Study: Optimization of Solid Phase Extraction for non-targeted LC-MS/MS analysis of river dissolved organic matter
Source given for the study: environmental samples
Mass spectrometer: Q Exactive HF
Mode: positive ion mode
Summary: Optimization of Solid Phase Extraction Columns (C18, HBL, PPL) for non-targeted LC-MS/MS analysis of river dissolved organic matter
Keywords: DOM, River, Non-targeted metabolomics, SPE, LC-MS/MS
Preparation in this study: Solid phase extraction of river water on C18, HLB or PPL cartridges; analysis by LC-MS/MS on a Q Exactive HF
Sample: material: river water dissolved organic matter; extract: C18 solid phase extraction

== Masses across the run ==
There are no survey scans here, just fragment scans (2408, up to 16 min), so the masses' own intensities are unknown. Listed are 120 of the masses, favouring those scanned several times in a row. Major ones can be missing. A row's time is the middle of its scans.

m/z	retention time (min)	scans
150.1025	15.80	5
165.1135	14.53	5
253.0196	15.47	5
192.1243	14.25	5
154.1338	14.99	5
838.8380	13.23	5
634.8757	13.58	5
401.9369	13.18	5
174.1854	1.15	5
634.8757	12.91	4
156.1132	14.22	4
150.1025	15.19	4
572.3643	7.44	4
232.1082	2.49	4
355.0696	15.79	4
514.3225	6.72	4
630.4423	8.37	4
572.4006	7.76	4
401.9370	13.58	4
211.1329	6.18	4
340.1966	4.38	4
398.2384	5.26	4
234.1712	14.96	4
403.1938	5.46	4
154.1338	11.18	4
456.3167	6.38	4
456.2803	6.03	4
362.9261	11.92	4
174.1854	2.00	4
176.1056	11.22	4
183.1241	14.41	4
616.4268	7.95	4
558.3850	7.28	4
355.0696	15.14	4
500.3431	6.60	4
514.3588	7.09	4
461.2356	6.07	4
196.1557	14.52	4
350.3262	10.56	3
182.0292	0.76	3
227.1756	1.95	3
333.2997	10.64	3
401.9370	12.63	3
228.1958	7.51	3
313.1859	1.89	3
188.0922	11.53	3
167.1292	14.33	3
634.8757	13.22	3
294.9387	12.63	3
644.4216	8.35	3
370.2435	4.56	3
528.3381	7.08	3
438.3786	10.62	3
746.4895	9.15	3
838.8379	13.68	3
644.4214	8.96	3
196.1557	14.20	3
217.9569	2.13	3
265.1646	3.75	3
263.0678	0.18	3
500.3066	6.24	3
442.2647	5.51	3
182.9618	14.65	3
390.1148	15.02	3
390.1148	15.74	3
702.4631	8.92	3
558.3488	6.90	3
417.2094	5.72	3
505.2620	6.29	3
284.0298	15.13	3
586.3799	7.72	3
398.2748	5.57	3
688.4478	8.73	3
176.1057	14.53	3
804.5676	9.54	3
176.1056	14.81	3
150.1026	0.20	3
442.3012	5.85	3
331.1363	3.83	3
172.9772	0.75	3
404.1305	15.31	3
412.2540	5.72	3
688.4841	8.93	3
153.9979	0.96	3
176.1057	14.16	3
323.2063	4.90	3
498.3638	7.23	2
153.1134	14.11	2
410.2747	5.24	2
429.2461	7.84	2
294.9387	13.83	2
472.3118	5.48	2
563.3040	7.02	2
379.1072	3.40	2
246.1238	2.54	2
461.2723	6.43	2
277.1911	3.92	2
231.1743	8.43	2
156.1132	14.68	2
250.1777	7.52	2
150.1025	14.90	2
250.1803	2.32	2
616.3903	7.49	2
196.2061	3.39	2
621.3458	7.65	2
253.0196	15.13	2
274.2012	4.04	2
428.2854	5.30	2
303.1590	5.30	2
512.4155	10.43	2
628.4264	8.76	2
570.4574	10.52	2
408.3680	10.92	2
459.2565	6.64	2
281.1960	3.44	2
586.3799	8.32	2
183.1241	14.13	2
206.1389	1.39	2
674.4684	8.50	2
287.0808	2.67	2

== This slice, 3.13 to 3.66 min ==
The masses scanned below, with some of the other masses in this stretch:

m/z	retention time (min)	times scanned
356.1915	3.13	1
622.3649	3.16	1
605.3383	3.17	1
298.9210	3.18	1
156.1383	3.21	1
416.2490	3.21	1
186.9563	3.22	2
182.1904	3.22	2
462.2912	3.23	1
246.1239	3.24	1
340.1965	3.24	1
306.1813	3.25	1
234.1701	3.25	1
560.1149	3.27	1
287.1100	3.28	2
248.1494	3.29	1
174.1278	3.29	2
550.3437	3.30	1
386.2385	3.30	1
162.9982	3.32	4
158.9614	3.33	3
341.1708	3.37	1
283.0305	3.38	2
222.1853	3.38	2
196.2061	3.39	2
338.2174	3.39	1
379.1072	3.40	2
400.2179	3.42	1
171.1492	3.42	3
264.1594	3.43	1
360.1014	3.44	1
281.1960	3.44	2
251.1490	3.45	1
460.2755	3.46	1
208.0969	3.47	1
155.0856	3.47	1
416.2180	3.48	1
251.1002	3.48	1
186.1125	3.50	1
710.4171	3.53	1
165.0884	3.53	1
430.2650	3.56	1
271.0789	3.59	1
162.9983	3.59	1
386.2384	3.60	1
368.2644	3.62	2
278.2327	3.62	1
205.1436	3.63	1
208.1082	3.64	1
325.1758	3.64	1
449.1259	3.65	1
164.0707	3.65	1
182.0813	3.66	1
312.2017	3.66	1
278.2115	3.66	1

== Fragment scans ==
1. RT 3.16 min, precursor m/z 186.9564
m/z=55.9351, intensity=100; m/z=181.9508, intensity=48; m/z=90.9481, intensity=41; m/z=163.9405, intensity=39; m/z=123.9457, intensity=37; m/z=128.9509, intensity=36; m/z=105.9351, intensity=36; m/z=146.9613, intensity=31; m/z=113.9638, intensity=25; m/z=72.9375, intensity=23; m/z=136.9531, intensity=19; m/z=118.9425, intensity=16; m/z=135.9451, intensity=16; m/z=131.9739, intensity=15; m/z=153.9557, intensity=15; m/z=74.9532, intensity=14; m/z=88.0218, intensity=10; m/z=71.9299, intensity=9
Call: Reads as inorganic or metal-containing ion.

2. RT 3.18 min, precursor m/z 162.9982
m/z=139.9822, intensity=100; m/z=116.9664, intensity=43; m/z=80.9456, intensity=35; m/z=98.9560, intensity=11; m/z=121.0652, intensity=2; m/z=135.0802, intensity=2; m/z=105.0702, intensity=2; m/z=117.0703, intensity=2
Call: Reads as inorganic or metal-containing ion.

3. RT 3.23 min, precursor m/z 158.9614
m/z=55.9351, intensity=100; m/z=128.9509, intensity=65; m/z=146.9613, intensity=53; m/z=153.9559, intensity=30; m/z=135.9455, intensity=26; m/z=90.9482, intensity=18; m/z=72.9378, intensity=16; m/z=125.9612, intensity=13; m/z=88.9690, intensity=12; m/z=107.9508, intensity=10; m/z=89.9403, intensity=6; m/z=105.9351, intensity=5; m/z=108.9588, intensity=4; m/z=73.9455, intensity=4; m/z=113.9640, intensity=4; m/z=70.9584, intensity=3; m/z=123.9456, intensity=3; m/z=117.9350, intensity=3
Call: Reads as salt cluster ion.

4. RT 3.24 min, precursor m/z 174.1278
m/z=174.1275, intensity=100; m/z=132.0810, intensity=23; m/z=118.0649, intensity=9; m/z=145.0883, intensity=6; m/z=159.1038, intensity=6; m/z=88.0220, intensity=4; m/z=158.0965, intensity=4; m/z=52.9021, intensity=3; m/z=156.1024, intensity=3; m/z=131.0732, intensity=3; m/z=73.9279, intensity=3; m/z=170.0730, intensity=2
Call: Likely 2,2,4-Trimethyl-1,2-dihydroquinoline, CC1=CC(C)(C)Nc2ccccc21 or a close isomer (C12H15N, [M+H]+).
Candidates for C12H15N [M+H]+, with the chance of each:
2,2,4-Trimethyl-1,2-dihydroquinoline, CC1=CC(C)(C)Nc2ccccc21 0.45
none of these 0.55
Peaks:
174.1275 precursor
159.1038 C11H13N+•
158.0965 C11H12N+
145.0883 C10H11N+•
132.0810 C9H10N+
131.0732 C9H9N+•
118.0649 C8H8N+

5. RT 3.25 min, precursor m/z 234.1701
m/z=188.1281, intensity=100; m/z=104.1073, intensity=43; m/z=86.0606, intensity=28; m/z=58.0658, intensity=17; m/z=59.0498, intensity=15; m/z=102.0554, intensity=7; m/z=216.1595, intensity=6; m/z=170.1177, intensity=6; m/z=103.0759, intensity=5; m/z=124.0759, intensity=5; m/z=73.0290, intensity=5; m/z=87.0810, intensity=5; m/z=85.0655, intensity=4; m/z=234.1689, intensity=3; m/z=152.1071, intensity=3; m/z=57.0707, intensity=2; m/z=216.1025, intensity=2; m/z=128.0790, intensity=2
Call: Composition C11H24NO4+; not identified further. Class: Organooxygen compounds.
Peaks:
234.1689 precursor
216.1595 C11H22NO3+
188.1281 C9H18NO3+
170.1177 C9H16NO2+
124.0759 C7H10NO+
104.1073 C5H14NO+
103.0759 C5H11O2+
102.0554 C4H8NO2+
87.0810 C5H11O+
86.0606 C4H8NO+
73.0290 C3H5O2+
59.0498 C3H7O+
58.0658 C3H8N+

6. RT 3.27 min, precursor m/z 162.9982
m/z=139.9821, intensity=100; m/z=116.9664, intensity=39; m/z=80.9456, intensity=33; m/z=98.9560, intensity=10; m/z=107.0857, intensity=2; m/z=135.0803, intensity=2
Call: Reads as inorganic or metal-containing ion.

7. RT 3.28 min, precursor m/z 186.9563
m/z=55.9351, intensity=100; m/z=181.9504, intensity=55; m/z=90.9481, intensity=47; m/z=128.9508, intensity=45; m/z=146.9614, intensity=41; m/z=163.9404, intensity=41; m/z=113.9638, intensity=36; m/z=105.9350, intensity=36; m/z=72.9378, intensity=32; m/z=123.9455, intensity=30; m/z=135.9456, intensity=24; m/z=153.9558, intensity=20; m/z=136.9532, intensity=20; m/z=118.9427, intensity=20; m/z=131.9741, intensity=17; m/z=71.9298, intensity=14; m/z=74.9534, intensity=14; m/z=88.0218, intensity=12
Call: Reads as inorganic or metal-containing ion.

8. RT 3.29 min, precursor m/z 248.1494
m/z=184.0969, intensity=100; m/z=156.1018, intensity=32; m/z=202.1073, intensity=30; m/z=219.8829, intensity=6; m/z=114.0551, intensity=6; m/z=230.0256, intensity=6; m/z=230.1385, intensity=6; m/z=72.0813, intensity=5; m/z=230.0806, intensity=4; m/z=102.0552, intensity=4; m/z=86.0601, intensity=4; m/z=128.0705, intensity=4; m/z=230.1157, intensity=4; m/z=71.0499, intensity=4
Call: Likely formula C11H21NO5 ([M+H]+, ion C11H22NO5+). Class: Carboxylic acids and derivatives.
Peaks:
230.1385 C11H20NO4+
202.1073 C9H16NO4+
184.0969 C9H14NO3+
156.1018 C8H14NO2+
114.0551 C5H8NO2+
102.0552 C4H8NO2+
86.0601 C4H8NO+
72.0813 C4H10N+

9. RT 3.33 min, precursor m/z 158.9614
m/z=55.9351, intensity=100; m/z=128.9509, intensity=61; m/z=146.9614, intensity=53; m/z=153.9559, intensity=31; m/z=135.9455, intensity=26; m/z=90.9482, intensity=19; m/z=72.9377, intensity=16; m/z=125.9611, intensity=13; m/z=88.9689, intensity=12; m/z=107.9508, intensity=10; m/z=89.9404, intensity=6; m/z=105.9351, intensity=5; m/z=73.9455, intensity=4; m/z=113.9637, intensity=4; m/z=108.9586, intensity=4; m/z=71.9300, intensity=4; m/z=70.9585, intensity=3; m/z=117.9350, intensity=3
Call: Reads as salt cluster ion.

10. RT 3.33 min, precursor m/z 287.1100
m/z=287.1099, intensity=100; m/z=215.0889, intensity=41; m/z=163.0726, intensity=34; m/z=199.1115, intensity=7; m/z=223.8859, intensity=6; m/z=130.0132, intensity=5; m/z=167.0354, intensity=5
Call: Likely formula C11H20O7 ([M+Na]+, ion C11H20NaO7+). Another ion of the same compound would help confirm this.
Peaks:
287.1099 precursor
215.0889 C8H16NaO5+
163.0726 C8H12NaO2+

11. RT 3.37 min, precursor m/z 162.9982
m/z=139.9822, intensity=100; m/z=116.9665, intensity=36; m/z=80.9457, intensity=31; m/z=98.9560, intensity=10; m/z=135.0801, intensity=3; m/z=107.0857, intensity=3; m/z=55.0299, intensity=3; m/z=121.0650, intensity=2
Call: Reads as inorganic or metal-containing ion.

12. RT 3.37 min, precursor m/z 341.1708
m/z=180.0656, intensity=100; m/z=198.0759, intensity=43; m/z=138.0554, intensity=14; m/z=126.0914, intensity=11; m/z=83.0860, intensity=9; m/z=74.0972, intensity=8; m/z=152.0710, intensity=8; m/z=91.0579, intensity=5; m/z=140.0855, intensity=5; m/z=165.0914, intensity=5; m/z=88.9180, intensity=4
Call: Composition C16H25N2O6+; not identified further.
Peaks:
198.0759 C9H12NO4+
180.0656 C9H10NO3+
165.0914 C10H13O2+
152.0710 C8H10NO2+
138.0554 C7H8NO2+
126.0914 C7H12NO+
83.0860 C6H11+
74.0972 C4H12N+

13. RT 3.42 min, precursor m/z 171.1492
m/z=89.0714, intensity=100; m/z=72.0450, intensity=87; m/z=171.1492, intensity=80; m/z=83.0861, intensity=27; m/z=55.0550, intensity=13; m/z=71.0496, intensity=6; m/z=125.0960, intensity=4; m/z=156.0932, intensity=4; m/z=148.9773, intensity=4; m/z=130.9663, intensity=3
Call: Likely formula C9H18N2O ([M+H]+, ion C9H19N2O+).
Candidates for C9H18N2O [M+H]+, with the chance of each:
3-Cyclohexyl-1,1-dimethylurea, CN(C)C(=O)NC1CCCCC1 0.24
none of these 0.76
Peaks:
171.1492 precursor
89.0714 C3H9N2O+
83.0861 C6H11+
72.0450 C3H6NO+
71.0496 C4H7O+
55.0550 C4H7+

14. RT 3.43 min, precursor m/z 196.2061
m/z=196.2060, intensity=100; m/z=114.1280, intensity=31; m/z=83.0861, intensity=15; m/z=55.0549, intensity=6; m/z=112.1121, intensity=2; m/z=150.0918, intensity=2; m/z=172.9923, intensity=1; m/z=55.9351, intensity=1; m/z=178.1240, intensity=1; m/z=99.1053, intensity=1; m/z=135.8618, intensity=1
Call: [M+H]+ of C13H25N; best candidate, uncertain: N,N-Dicyclohexylmethylamine, CN(C1CCCCC1)C1CCCCC1.
Candidates for C13H25N [M+H]+, with the chance of each:
N,N-Dicyclohexylmethylamine, CN(C1CCCCC1)C1CCCCC1 0.59
N-hept-6-enylcyclohexanamine, C=CCCCCCNC1CCCCC1 0.07
none of these 0.34
Peaks:
196.2060 precursor
114.1280 C7H16N+
112.1121 C7H14N+
83.0861 C6H11+
55.0549 C4H7+

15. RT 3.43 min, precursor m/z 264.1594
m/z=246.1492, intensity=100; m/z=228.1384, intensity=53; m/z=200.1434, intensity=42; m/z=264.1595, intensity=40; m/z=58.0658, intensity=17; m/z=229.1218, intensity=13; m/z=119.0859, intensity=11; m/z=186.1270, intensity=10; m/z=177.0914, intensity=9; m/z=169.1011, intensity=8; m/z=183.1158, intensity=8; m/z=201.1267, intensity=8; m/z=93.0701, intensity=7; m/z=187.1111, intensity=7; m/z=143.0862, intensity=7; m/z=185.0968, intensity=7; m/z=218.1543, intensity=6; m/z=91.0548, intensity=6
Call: Likely formula C15H21NO3 ([M+H]+, ion C15H22NO3+).
Peaks:
264.1595 precursor
246.1492 C15H20NO2+
229.1218 C15H17O2+
228.1384 C15H18NO+
218.1543 C14H20NO+
201.1267 C14H17O+
200.1434 C14H18N+
187.1111 C13H15O+
186.1270 C13H16N+
185.0968 C13H13O+
177.0914 C11H13O2+
169.1011 C13H13+
143.0862 C11H11+
119.0859 C9H11+
93.0701 C7H9+
91.0548 C7H7+
58.0658 C3H8N+

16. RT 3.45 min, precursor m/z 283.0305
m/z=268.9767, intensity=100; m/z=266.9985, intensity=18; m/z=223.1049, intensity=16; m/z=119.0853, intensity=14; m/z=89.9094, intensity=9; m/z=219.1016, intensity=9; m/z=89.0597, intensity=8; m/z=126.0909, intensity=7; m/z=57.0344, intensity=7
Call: Reads as inorganic or metal-containing ion. A better scan would help confirm this.

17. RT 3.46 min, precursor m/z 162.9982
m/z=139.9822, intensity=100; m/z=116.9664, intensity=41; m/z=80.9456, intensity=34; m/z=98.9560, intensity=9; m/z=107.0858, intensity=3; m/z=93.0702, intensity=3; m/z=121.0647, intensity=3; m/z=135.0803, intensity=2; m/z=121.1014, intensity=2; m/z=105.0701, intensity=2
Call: Reads as inorganic or metal-containing ion.

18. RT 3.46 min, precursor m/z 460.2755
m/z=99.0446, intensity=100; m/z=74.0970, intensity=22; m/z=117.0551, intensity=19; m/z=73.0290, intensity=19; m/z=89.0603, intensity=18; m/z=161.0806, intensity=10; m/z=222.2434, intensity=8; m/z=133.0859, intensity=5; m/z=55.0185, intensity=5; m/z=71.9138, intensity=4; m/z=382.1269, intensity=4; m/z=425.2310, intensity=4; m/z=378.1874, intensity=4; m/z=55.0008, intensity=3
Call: Composition C19H42NO11+; not identified further.
Peaks:
161.0806 C7H13O4+
133.0859 C6H13O3+
117.0551 C5H9O3+
99.0446 C5H7O2+
89.0603 C4H9O2+
73.0290 C3H5O2+
55.0185 C3H3O+

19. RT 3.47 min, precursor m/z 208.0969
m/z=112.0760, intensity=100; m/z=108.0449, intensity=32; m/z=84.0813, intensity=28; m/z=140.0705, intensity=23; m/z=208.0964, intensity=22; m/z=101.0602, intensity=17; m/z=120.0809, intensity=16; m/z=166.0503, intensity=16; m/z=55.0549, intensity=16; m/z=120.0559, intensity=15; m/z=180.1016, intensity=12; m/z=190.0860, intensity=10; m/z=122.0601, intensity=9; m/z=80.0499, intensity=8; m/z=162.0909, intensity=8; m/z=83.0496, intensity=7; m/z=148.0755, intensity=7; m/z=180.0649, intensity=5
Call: Composition C11H14NO3+; not identified further.
Peaks:
208.0964 precursor
190.0860 C11H12NO2+
180.1016 C10H14NO2+
180.0649 C9H10NO3+
166.0503 C8H8NO3+
162.0909 C10H12NO+
148.0755 C9H10NO+
140.0705 C7H10NO2+
122.0601 C7H8NO+
120.0809 C8H10N+
112.0760 C6H10NO+
108.0449 C6H6NO+
101.0602 C5H9O2+
84.0813 C5H10N+
83.0496 C5H7O+
80.0499 C5H6N+
55.0549 C4H7+

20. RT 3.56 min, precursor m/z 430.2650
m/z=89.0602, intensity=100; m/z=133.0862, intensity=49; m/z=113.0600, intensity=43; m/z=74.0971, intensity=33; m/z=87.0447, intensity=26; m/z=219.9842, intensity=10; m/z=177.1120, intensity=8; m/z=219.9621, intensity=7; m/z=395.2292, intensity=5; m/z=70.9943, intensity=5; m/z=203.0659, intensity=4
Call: Composition C18H40NO10+; not identified further.
Peaks:
395.2292 C18H35O9+
177.1120 C8H17O4+
133.0862 C6H13O3+
113.0600 C6H9O2+
89.0602 C4H9O2+
87.0447 C4H7O2+

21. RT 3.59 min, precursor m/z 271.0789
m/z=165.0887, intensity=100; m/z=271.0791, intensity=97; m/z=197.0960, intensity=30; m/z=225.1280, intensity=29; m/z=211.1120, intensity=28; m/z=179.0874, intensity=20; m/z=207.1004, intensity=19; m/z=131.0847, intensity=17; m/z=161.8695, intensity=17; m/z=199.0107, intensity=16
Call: Best ion formula, uncertain: C10H16NaO7+. Another ion of the same compound would help confirm this.

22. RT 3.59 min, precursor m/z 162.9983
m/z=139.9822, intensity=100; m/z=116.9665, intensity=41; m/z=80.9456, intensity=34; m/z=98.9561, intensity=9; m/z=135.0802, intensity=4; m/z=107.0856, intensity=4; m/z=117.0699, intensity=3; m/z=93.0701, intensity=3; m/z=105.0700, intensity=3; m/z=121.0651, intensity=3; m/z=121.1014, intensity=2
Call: Reads as inorganic or metal-containing ion.

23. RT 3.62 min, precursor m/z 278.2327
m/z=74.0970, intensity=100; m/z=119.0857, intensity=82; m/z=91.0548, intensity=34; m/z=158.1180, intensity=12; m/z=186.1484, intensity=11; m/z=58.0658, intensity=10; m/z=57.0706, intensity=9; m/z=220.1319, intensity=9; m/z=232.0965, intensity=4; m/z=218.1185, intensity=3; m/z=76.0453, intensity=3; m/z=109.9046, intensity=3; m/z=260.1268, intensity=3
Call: Best ion formula, uncertain: C14H32NO4+.
Peaks:
119.0857 C9H11+
91.0548 C7H7+
74.0970 C4H12N+
58.0658 C3H8N+
57.0706 C4H9+

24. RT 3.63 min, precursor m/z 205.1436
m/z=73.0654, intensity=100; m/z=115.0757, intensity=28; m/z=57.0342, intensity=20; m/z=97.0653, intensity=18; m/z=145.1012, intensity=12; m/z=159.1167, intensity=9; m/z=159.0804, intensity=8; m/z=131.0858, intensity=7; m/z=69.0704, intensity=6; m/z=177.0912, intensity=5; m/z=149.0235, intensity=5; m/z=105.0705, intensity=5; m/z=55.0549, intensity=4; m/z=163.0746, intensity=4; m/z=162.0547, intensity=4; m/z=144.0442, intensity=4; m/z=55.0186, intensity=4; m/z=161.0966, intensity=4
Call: Likely formula C10H20O4 ([M+H]+, ion C10H21O4+).
Peaks:
115.0757 C6H11O2+
105.0705 C8H9+
97.0653 C6H9O+
73.0654 C4H9O+
69.0704 C5H9+
57.0342 C3H5O+
55.0549 C4H7+
55.0186 C3H3O+

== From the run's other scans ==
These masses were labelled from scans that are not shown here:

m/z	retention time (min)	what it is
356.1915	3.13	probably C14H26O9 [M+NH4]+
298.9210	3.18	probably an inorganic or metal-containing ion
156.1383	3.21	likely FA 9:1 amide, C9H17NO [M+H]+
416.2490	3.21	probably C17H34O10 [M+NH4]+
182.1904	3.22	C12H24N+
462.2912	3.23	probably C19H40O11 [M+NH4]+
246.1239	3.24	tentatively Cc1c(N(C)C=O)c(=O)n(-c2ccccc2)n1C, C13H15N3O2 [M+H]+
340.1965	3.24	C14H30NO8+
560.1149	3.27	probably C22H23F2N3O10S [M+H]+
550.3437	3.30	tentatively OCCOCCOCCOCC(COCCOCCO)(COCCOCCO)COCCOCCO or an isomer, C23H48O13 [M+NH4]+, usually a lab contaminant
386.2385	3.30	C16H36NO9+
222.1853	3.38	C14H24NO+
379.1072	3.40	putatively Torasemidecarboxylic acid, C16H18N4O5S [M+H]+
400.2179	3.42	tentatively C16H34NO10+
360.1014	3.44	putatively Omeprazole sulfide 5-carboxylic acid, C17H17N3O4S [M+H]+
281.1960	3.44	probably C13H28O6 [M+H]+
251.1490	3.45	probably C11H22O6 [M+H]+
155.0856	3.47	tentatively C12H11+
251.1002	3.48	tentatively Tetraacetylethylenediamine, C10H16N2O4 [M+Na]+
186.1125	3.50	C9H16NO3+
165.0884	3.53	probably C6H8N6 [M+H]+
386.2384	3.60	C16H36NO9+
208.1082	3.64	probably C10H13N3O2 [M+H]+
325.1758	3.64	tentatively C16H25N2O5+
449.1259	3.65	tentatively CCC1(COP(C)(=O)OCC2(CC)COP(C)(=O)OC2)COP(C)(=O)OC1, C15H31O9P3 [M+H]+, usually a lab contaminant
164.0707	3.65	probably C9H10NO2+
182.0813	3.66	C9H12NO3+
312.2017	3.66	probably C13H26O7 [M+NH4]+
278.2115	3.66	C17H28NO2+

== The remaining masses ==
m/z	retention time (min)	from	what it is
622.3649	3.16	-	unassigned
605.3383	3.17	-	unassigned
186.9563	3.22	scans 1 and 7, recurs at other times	probably an inorganic or metal-containing ion (perhaps background, or a peak's tail)
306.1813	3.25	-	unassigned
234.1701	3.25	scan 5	C11H24NO4+
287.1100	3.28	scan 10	probably C11H20O7 [M+Na]+
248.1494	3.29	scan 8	probably C11H21NO5 [M+H]+
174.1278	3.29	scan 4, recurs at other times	likely 2,2,4-Trimethyl-1,2-dihydroquinoline or an isomer, C12H15N [M+H]+, usually a lab contaminant (perhaps background, or a peak's tail)
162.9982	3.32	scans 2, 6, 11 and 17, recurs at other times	probably an inorganic or metal-containing ion (perhaps background, or a peak's tail)
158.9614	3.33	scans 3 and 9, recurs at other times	probably a salt cluster ion (perhaps background, or a peak's tail)
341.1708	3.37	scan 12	C16H25N2O6+
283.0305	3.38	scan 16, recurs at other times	probably an inorganic or metal-containing ion (perhaps background, or a peak's tail)
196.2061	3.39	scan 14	tentatively N,N-Dicyclohexylmethylamine, C13H25N [M+H]+, usually a lab contaminant
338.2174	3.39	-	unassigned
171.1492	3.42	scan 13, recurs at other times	probably C9H18N2O [M+H]+ (perhaps background, or a peak's tail)
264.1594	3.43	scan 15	probably C15H21NO3 [M+H]+
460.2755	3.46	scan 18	C19H42NO11+
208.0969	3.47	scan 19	C11H14NO3+
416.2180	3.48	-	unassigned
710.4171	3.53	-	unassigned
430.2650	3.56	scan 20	C18H40NO10+
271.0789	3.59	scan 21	tentatively C10H16NaO7+
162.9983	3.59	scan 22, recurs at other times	probably an inorganic or metal-containing ion (perhaps background, or a peak's tail)
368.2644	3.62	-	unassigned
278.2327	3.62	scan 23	tentatively C14H32NO4+
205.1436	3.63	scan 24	probably C10H20O4 [M+H]+